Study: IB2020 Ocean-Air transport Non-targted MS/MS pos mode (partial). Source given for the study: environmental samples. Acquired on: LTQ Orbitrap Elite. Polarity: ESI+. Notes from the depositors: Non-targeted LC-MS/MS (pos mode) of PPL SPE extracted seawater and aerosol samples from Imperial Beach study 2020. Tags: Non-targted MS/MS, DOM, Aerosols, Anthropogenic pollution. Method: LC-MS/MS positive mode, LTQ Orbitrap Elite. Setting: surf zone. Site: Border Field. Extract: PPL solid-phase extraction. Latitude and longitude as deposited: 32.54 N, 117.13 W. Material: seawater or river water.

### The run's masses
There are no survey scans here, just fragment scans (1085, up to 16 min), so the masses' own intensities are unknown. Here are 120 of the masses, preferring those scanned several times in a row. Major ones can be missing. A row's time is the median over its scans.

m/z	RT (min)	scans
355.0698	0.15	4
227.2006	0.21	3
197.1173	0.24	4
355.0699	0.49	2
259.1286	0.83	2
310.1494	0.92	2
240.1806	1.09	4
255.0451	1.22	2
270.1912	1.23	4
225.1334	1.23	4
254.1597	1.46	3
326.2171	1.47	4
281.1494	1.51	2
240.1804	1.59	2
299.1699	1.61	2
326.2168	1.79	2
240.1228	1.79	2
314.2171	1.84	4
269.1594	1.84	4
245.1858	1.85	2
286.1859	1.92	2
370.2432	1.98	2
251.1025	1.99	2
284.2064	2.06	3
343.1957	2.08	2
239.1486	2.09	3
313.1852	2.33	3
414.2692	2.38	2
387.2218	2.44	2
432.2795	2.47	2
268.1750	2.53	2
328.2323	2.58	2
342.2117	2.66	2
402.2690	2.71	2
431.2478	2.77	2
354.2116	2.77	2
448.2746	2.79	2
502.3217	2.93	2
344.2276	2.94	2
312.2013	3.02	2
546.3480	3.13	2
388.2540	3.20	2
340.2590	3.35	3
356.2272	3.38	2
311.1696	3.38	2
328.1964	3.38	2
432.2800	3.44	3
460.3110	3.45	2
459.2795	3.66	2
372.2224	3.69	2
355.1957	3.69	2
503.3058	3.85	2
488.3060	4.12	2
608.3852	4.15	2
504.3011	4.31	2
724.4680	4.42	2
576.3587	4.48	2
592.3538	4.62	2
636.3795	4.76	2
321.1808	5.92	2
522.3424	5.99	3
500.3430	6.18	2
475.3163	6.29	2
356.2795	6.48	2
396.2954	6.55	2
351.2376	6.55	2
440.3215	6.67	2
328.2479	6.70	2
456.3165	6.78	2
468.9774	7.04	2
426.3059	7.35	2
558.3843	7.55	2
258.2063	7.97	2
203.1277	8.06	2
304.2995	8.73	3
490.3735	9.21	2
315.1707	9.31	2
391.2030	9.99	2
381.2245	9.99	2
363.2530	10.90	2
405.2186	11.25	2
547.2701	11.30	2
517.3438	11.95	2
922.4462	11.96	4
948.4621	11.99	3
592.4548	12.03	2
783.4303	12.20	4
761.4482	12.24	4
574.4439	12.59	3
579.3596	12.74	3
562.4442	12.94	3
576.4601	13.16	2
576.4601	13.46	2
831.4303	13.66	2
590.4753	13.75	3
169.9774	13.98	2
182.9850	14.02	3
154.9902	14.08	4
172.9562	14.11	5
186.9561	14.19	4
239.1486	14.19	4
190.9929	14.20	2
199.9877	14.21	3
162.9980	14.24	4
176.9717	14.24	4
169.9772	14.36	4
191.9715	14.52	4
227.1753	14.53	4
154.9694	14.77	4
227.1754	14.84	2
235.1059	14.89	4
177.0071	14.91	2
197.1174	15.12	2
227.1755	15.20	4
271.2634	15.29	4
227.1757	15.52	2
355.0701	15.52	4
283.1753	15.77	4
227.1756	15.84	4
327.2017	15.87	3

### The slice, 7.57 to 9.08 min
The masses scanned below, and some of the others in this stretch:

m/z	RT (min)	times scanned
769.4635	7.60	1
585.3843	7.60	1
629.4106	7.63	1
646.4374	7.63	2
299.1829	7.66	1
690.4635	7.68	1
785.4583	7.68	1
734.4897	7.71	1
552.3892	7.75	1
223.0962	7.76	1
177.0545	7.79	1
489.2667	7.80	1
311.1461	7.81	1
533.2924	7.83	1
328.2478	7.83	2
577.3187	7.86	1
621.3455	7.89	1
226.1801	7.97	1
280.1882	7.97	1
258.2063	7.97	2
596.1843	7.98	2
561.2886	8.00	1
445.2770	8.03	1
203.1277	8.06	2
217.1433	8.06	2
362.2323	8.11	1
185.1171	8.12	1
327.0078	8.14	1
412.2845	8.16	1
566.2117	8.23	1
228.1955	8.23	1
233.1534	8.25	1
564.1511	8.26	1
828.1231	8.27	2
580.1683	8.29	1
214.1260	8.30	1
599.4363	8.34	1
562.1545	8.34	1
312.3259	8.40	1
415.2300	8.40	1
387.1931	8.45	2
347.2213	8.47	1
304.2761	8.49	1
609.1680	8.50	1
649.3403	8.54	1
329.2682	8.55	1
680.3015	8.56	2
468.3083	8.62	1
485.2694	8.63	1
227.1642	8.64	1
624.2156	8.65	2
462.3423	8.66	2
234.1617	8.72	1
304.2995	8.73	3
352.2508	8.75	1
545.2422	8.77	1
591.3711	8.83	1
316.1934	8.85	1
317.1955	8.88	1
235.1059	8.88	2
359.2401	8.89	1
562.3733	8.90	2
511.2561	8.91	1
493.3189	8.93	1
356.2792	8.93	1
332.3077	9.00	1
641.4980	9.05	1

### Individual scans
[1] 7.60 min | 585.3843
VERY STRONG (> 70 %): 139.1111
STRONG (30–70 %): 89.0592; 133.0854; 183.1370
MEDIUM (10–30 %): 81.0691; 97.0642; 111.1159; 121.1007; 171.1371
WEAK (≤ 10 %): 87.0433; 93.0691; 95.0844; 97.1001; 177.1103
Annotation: Ion C28H57O12+, likely [M+H]+ of C28H56O12; structure open. Confidence 0.91.
Peaks:
  81.0691: C6H9+
  87.0433: C4H7O2+
  89.0592: C4H9O2+
  93.0691: C7H9+
  95.0844: C7H11+
  97.0642: C6H9O+
  97.1001: C7H13+
  111.1159: C8H15+
  121.1007: C9H13+
  133.0854: C6H13O3+
  139.1111: C9H15O+
  171.1371: C10H19O2+
  183.1370: C11H19O2+

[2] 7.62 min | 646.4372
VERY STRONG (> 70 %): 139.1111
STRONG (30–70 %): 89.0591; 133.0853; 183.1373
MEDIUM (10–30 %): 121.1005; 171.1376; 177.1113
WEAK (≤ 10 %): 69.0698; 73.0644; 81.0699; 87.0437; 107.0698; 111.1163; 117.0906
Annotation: Ion C30H64NO13+, likely [M+NH4]+ of C30H60O13; structure open. Confidence 0.98. Likely class: Fatty Acyls.
Peaks:
  69.0698: C5H9+
  73.0644: C4H9O+
  81.0699: C6H9+
  87.0437: C4H7O2+
  89.0591: C4H9O2+
  107.0698: C4H11O3+
  111.1163: C8H15+
  117.0906: C6H13O2+
  121.1005: C9H13+
  133.0853: C6H13O3+
  139.1111: C9H15O+
  171.1376: C10H19O2+
  177.1113: C8H17O4+
  183.1373: C11H19O2+

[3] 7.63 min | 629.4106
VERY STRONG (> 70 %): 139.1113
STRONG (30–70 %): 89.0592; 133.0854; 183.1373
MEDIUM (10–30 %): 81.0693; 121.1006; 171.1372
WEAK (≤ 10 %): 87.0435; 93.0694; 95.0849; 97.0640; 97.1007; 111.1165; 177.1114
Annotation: Comes out with scan 2, and together they fit one molecule, C30H60O13, as [M+NH4]+ there and [M+H]+ here. So this ion is probably C30H61O13+.
Peaks:
  81.0693: C6H9+
  87.0435: C4H7O2+
  89.0592: C4H9O2+
  93.0694: C7H9+
  95.0849: C7H11+
  97.0640: C6H9O+
  97.1007: C7H13+
  111.1165: C8H15+
  121.1006: C9H13+
  133.0854: C6H13O3+
  139.1113: C9H15O+
  171.1372: C10H19O2+
  177.1114: C8H17O4+
  183.1373: C11H19O2+

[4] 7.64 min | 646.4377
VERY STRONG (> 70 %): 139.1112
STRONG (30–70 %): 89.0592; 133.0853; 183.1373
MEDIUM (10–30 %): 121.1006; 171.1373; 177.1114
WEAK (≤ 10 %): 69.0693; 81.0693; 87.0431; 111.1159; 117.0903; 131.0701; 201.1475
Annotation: Ion C30H64NO13+, likely [M+NH4]+ of C30H60O13; structure open. Confidence 0.99. Likely class: Fatty Acyls.
Peaks:
  69.0693: C5H9+
  81.0693: C6H9+
  87.0431: C4H7O2+
  89.0592: C4H9O2+
  111.1159: C8H15+
  117.0903: C6H13O2+
  121.1006: C9H13+
  131.0701: C6H11O3+
  133.0853: C6H13O3+
  139.1112: C9H15O+
  171.1373: C10H19O2+
  177.1114: C8H17O4+
  183.1373: C11H19O2+
  201.1475: C11H21O3+

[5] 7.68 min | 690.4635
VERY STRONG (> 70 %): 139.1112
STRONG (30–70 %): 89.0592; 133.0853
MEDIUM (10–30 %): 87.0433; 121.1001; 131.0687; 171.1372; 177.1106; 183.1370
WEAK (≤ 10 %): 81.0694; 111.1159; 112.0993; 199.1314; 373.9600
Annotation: Ion C32H68NO14+, likely [M+NH4]+ of C32H64O14; structure open. Confidence 0.98.
Peaks:
  81.0694: C6H9+
  87.0433: C4H7O2+
  89.0592: C4H9O2+
  111.1159: C8H15+
  121.1001: C9H13+
  131.0687: C6H11O3+
  133.0853: C6H13O3+
  139.1112: C9H15O+
  171.1372: C10H19O2+
  177.1106: C8H17O4+
  183.1370: C11H19O2+
  199.1314: C11H19O3+

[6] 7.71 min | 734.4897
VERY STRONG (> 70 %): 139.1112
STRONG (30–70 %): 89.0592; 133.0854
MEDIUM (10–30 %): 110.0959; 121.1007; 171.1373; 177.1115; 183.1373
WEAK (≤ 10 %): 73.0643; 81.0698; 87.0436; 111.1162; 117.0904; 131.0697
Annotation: Ion C34H72NO15+, likely [M+NH4]+ of C34H68O15; structure open. Confidence 0.98.
Peaks:
  73.0643: C4H9O+
  81.0698: C6H9+
  87.0436: C4H7O2+
  89.0592: C4H9O2+
  111.1162: C8H15+
  117.0904: C6H13O2+
  121.1007: C9H13+
  131.0697: C6H11O3+
  133.0854: C6H13O3+
  139.1112: C9H15O+
  171.1373: C10H19O2+
  177.1115: C8H17O4+
  183.1373: C11H19O2+

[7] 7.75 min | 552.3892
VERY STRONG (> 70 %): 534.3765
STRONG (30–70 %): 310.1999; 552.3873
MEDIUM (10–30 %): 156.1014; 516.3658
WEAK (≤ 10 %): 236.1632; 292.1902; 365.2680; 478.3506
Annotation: Ion formula probably C31H54NO7+. Confidence 0.75.
Peaks:
  156.1014: C8H14NO2+
  236.1632: C14H22NO2+
  292.1902: C17H26NO3+
  310.1999: C17H28NO4+
  365.2680: C22H37O4+ (C9H17NO3 lost)
  478.3506: C28H48NO5+ (C3H6O2 lost)
  516.3658: C31H50NO5+ (2 H2O lost)
  534.3765: C31H52NO6+ (H2O lost)
  552.3873: C31H54NO7+ precursor

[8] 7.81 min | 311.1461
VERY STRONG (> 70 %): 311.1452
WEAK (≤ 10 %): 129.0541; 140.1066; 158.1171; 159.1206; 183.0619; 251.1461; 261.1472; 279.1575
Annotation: Ion formula probably C14H24NaO6+. This ion alone may not settle the call.

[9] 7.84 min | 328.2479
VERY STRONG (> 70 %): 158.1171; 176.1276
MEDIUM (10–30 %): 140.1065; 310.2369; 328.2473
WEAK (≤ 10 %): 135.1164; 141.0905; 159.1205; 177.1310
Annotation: C18H33NO4, [M+H]+, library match (level 2). SMILES CC(C)CC1NC(=O)CCCCCCCC(C)OC(=O)CC1O.
Peaks:
  135.1164: C10H15+ (C8H19NO4 lost)
  140.1065: C8H14NO+ (C10H20O3 lost)
  158.1171: C8H16NO2+ (C10H18O2 lost)
  176.1276: C8H18NO3+ (C10H16O lost)
  310.2369: C18H32NO3+ (H2O lost)
  328.2473: C18H34NO4+ precursor

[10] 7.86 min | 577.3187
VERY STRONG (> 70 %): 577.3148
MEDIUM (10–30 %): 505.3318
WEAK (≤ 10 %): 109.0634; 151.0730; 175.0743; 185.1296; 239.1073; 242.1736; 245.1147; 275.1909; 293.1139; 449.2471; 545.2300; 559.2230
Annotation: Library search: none. No confident formula.

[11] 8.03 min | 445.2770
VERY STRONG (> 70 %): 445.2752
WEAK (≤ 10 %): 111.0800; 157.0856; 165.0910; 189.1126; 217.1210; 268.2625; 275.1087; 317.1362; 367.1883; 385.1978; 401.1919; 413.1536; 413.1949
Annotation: Ion formula probably C21H42NaO8+. This ion alone may not settle the call.

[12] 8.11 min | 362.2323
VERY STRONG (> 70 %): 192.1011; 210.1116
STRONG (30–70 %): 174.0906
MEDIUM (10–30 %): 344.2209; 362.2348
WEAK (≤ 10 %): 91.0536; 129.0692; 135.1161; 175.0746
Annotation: Ion C21H32NO4+, likely [M+H]+ of C21H31NO4; structure open. Confidence 0.72.
Peaks:
  91.0536: C7H7+
  129.0692: C10H9+
  135.1161: C10H15+
  174.0906: C11H12NO+ (C10H20O3 lost)
  175.0746: C11H11O2+ (C10H21NO2 lost)
  192.1011: C11H14NO2+ (C10H18O2 lost)
  210.1116: C11H16NO3+ (C10H16O lost)
  344.2209: C21H30NO3+ (H2O lost)
  362.2348: C21H32NO4+ precursor

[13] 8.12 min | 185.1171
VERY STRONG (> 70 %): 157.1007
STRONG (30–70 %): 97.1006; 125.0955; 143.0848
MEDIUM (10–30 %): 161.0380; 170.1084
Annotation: Ion formula probably C10H17O3+. This spectrum alone may not be enough to confirm it.

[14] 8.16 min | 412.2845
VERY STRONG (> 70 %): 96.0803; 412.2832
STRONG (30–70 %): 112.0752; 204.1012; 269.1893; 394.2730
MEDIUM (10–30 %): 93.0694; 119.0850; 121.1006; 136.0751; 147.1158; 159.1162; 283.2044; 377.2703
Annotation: The ion is C26H38NO3+. Confidence 0.99.
Peaks:
  93.0694: C7H9+
  96.0803: C6H10N+
  112.0752: C6H10NO+
  119.0850: C9H11+
  121.1006: C9H13+
  136.0751: C8H10NO+
  147.1158: C11H15+
  159.1162: C12H15+
  204.1012: C12H14NO2+
  269.1893: C19H25O+ (C7H13NO2 lost)
  283.2044: C20H27O+ (C6H11NO2 lost)
  377.2703: C26H35NO+•
  394.2730: C26H36NO2+ (H2O lost)
  412.2832: C26H38NO3+ precursor

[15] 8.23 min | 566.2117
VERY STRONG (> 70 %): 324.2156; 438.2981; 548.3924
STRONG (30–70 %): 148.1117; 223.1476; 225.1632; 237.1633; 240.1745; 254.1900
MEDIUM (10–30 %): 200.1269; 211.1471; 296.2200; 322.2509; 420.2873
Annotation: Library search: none. No confident formula. Small ions: 148.1117 C10H14N+.

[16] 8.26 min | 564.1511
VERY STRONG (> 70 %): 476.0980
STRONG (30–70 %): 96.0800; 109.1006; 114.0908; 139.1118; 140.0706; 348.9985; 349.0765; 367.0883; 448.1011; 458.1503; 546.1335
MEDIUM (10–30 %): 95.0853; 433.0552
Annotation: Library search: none. No confident formula. Small ions: 114.0908 C6H12NO+, 109.1006 C8H13+, 96.0800 C6H10N+, 95.0853 C7H11+.

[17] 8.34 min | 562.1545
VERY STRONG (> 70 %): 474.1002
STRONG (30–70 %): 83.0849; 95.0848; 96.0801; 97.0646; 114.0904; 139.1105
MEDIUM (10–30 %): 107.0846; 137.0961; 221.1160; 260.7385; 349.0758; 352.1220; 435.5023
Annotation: The ion is best explained as C27H23F2N7O3P+.
Peaks:
  83.0849: C6H11+
  95.0848: C7H11+
  96.0801: C6H10N+
  107.0846: C8H11+

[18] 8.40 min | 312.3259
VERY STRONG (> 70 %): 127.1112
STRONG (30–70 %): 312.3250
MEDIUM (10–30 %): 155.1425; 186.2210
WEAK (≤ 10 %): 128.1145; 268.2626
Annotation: The ion is C20H42NO+. Confidence 1.00.
Peaks:
  127.1112: C8H15O+ (C12H27N lost)
  155.1425: C10H19O+ (C10H23N lost)
  186.2210: C12H28N+ (C8H14O lost)
  268.2626: C17H34NO+ (C3H8 lost)
  312.3250: C20H42NO+ precursor

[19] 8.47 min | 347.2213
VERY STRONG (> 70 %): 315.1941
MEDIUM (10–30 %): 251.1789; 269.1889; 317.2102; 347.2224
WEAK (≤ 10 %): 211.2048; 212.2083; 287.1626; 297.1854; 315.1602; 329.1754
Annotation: Ion C21H31O4+, likely [M+H]+ of C21H30O4; structure open. Confidence 0.92.
Peaks:
  211.2048: C14H27O+ (C7H4O3 lost)
  251.1789: C19H23+
  269.1889: C19H25O+ (C2H6O3 lost)
  287.1626: C18H23O3+ (C3H8O lost)
  315.1941: C20H27O3+ (CH4O lost)
  317.2102: C20H29O3+ (CH2O lost)
  347.2224: C21H31O4+ precursor

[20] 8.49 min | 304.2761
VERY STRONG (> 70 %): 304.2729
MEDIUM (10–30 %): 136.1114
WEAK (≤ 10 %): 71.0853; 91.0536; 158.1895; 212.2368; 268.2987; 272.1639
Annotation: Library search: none. Formula candidates: C18H39ClN+, score 0.10. Precursor loses HCl to 268.2987. Small ions: 91.0536 C7H7+.

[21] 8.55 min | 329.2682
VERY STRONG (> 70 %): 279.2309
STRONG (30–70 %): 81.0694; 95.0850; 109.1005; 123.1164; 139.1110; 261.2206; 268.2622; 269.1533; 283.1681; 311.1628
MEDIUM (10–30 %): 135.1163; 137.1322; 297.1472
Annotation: The ion is C19H37O4+. Confidence 0.97.
Peaks:
  81.0694: C6H9+
  95.0850: C7H11+
  109.1005: C8H13+
  123.1164: C9H15+
  135.1163: C10H15+
  137.1322: C10H17+ (C9H20O4 lost)
  139.1110: C9H15O+ (C10H22O3 lost)
  261.2206: C18H29O+
  279.2309: C18H31O2+

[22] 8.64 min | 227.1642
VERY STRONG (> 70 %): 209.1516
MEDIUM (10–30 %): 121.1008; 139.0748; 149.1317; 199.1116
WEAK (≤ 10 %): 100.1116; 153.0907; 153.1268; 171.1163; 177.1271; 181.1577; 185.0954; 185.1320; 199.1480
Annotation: Ion C13H23O3+, likely [M+H]+ of C13H22O3; structure open.

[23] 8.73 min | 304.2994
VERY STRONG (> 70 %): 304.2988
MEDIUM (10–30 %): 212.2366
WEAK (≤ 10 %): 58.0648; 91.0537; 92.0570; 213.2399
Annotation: Benzododecinium, CCCCCCCCCCCC[N+](C)(C)Cc1ccccc1 or a close isomer (C21H38N, [M]+). Confidence 0.93.
Peaks:
  58.0648: C3H8N+
  91.0537: C7H7+
  212.2366: C14H30N+ (C7H8 lost)
  304.2988: C21H38N+ precursor

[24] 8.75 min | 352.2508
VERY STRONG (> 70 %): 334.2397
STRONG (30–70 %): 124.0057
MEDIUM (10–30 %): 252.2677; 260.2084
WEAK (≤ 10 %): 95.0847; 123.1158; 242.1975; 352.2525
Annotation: Ion C17H38NO4S+, likely [M+H]+ of C17H37NO4S; structure open. Confidence 0.94.
Peaks:
  95.0847: C7H11+
  123.1158: C9H15+
  124.0057: C2H6NO3S+
  252.2677: C17H34N+
  334.2397: C17H36NO3S+ (H2O lost)
  352.2525: C17H38NO4S+ precursor
Ranked candidates for C17H37NO4S [M+H]+:
  22% Capnine, CC(C)CCCCCCCCCCCC(O)C(N)CS(=O)(=O)O
  7% CCCCCCCCCCCCCCC(O)C(N)CS(=O)(=O)O (in silico)
  71% not listed

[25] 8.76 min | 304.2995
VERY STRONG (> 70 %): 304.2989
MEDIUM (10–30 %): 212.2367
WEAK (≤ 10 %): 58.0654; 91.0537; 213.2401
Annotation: Benzododecinium, CCCCCCCCCCCC[N+](C)(C)Cc1ccccc1 or a close isomer (C21H38N, [M]+). Confidence 0.97.
Peaks:
  58.0654: C3H8N+
  91.0537: C7H7+
  212.2367: C14H30N+ (C7H8 lost)
  304.2989: C21H38N+ precursor

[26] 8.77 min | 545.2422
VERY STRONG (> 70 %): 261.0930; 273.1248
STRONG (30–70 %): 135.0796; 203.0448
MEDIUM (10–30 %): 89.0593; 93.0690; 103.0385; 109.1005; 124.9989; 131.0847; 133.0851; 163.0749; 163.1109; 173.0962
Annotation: Possibly a dimer of the ion at 273.1248. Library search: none. No confident formula. Small ions: 163.1109 C11H15O+, 135.0796 C9H11O+, 133.0851 C6H13O3+, 131.0847 C10H11+, 109.1005 C8H13+, 103.0385 C4H7O3+, 93.0690 C7H9+, 89.0593 C4H9O2+.

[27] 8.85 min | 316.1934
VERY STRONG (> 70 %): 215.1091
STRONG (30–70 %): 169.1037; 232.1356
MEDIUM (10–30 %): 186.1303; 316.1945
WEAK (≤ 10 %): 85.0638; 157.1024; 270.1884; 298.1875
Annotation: Ion C16H30NO3S+, likely [M+H]+ of C16H29NO3S; structure open. Confidence 0.92.
Peaks:
  85.0638: C5H9O+
  169.1037: C10H17S+ (C6H13NO3 lost)
  186.1303: C10H20NS+ (C6H10O3 lost)
  215.1091: C11H19O2S+ (C5H11NO lost)
  232.1356: C11H22NO2S+ (C5H8O lost)
  316.1945: C16H30NO3S+ precursor

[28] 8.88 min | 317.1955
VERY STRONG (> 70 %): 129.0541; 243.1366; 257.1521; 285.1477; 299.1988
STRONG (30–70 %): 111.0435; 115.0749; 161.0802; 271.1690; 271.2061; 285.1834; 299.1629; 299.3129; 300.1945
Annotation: Ion formula probably C16H29O6+. This spectrum alone may not be enough to confirm it.

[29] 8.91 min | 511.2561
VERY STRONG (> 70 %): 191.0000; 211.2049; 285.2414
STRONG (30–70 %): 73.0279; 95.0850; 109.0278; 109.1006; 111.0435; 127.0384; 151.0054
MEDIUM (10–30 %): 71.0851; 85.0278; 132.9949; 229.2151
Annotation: Tentatively the lipid SQMG 14:0 (C23H44O11S, [M+H-H2O]+). Confidence 0.51.
Peaks:
  71.0851: C5H11+
  73.0279: C3H5O2+
  85.0278: C4H5O2+
  95.0850: C7H11+
  109.0278: C6H5O2+
  109.1006: C8H13+
  111.0435: C6H7O2+
  127.0384: C6H7O3+
  132.9949: C4H5O3S+
  151.0054: C4H7O4S+
  191.0000: C6H7O5S+
  211.2049: C14H27O+
  229.2151: C14H29O2+
  285.2414: C17H33O3+

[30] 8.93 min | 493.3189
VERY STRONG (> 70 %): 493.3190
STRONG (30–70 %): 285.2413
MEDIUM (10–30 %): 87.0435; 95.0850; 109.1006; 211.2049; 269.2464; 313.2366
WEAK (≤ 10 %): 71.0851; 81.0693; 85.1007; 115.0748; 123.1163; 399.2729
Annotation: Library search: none. Formula candidates: C25H49O7S+, score 0.82. If right, neutral C25H48O7S, [M+H]+. Assuming C25H49O7S+: assigned ions: 399.2729 C22H39O6+, 313.2366 C18H33O4+, 285.2413 C17H33O3+, 269.2464 C17H33O2+, 211.2049 C14H27O+, 123.1163 C9H15+, 115.0748 C6H11O2+, 109.1006 C8H13+, 95.0850 C7H11+, 87.0435 C4H7O2+, 85.1007 C6H13+, 81.0693 C6H9+, 71.0851 C5H11+.

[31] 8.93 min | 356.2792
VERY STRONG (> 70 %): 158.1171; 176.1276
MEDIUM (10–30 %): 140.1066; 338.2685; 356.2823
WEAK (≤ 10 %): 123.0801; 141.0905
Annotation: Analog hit: a known compound | CC(C)CC1NC(=O)CCCCCCCC(C)OC(=O)CC1O | [M+H]+ | delta +28.0313 | +C2H4. Likely C20H37NO4, observed as [M+H]+. The scaffold is a hypothesis.
Peaks:
  123.0801: C8H11O+
  140.1066: C8H14NO+
  158.1171: C8H16NO2+ (C12H22O2 lost)
  176.1276: C8H18NO3+ (C12H20O lost)
  338.2685: C20H36NO3+ (H2O lost)

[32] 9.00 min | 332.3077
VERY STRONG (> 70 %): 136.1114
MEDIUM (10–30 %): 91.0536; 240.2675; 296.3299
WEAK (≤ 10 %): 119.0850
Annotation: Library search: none. No confident formula. Precursor loses HCl to 296.3299. Small ions: 91.0536 C7H7+.

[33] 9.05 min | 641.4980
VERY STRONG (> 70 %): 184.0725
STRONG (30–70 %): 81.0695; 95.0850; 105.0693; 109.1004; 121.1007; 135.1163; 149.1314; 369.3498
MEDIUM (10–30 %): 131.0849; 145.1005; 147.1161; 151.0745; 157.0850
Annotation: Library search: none. No confident formula. Small ions: 157.0850 C8H13O3+, 149.1314 C11H17+, 147.1161 C11H15+, 145.1005 C11H13+, 135.1163 C10H15+, 131.0849 C10H11+, 121.1007 C9H13+, 109.1004 C8H13+, 105.0693 C8H9+, 95.0850 C7H11+, 81.0695 C6H9+.

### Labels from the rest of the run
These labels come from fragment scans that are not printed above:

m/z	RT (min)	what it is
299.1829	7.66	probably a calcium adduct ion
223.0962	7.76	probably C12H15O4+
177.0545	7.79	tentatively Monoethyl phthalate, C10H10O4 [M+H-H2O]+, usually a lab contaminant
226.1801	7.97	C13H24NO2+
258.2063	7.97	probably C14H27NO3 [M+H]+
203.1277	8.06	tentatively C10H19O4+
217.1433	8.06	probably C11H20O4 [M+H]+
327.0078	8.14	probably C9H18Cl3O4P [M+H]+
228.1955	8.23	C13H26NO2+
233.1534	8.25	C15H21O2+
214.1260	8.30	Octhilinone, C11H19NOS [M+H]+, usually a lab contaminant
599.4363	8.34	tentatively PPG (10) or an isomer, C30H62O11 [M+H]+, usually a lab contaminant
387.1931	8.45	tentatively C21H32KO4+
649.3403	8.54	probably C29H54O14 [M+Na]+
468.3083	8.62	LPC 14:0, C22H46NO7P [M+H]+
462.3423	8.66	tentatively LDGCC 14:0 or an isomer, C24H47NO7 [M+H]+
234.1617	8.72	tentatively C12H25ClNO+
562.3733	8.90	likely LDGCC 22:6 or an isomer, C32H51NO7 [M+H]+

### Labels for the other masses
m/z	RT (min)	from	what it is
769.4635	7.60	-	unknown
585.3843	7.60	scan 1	probably C28H56O12 [M+H]+, in a PEG-type series, so probably a contaminant
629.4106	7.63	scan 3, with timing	probably [M+H]+ of the molecule that gives 646.4374 (C30H60O13)
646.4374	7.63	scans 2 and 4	probably C30H60O13 [M+NH4]+
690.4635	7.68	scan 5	probably C32H64O14 [M+NH4]+
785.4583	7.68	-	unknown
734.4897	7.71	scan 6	probably C34H68O15 [M+NH4]+
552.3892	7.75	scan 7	tentatively C31H54NO7+
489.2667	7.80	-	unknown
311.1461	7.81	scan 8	tentatively C14H24NaO6+
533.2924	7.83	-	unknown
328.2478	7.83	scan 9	putatively CC(C)CC1NC(=O)CCCCCCCC(C)OC(=O)CC1O, C18H33NO4 [M+H]+
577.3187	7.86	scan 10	unknown
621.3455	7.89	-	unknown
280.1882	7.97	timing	probably [M+Na]+ of the molecule that gives 258.2063 (C14H27NO3)
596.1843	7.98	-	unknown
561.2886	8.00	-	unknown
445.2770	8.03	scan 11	tentatively C21H42NaO8+
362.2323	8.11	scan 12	probably C21H31NO4 [M+H]+
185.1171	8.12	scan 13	tentatively C10H17O3+
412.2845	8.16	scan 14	C26H38NO3+
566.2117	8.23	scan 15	unknown
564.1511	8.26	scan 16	unknown
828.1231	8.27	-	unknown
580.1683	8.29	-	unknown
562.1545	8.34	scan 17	C27H23F2N7O3P+
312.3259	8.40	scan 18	C20H42NO+
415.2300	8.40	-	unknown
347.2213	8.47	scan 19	probably C21H30O4 [M+H]+
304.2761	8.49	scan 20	unknown
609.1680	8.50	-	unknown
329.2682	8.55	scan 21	C19H37O4+
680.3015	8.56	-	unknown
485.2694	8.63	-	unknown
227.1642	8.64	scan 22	probably C13H22O3 [M+H]+
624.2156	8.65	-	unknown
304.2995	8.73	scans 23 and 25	Benzododecinium or an isomer, C21H38N [M]+, usually a lab contaminant
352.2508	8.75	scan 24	probably C17H37NO4S [M+H]+
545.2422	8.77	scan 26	unknown
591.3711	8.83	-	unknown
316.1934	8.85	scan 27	probably C16H29NO3S [M+H]+
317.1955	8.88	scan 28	tentatively C16H29O6+
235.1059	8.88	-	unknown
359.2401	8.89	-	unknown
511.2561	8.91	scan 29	tentatively SQMG 14:0, C23H44O11S [M+H-H2O]+
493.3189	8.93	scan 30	unknown
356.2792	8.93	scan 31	probably C20H37NO4 [M+H]+
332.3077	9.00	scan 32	unknown
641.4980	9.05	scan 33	unknown

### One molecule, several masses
- At 7.63 min, 2 masses probably come from one molecule, C30H60O13: 646.4374 [M+NH4]+ and 629.4106 [M+H]+.
- At 7.97 min, 2 masses probably come from one molecule, C14H27NO3: 258.2063 [M+H]+ and 280.1882 [M+Na]+.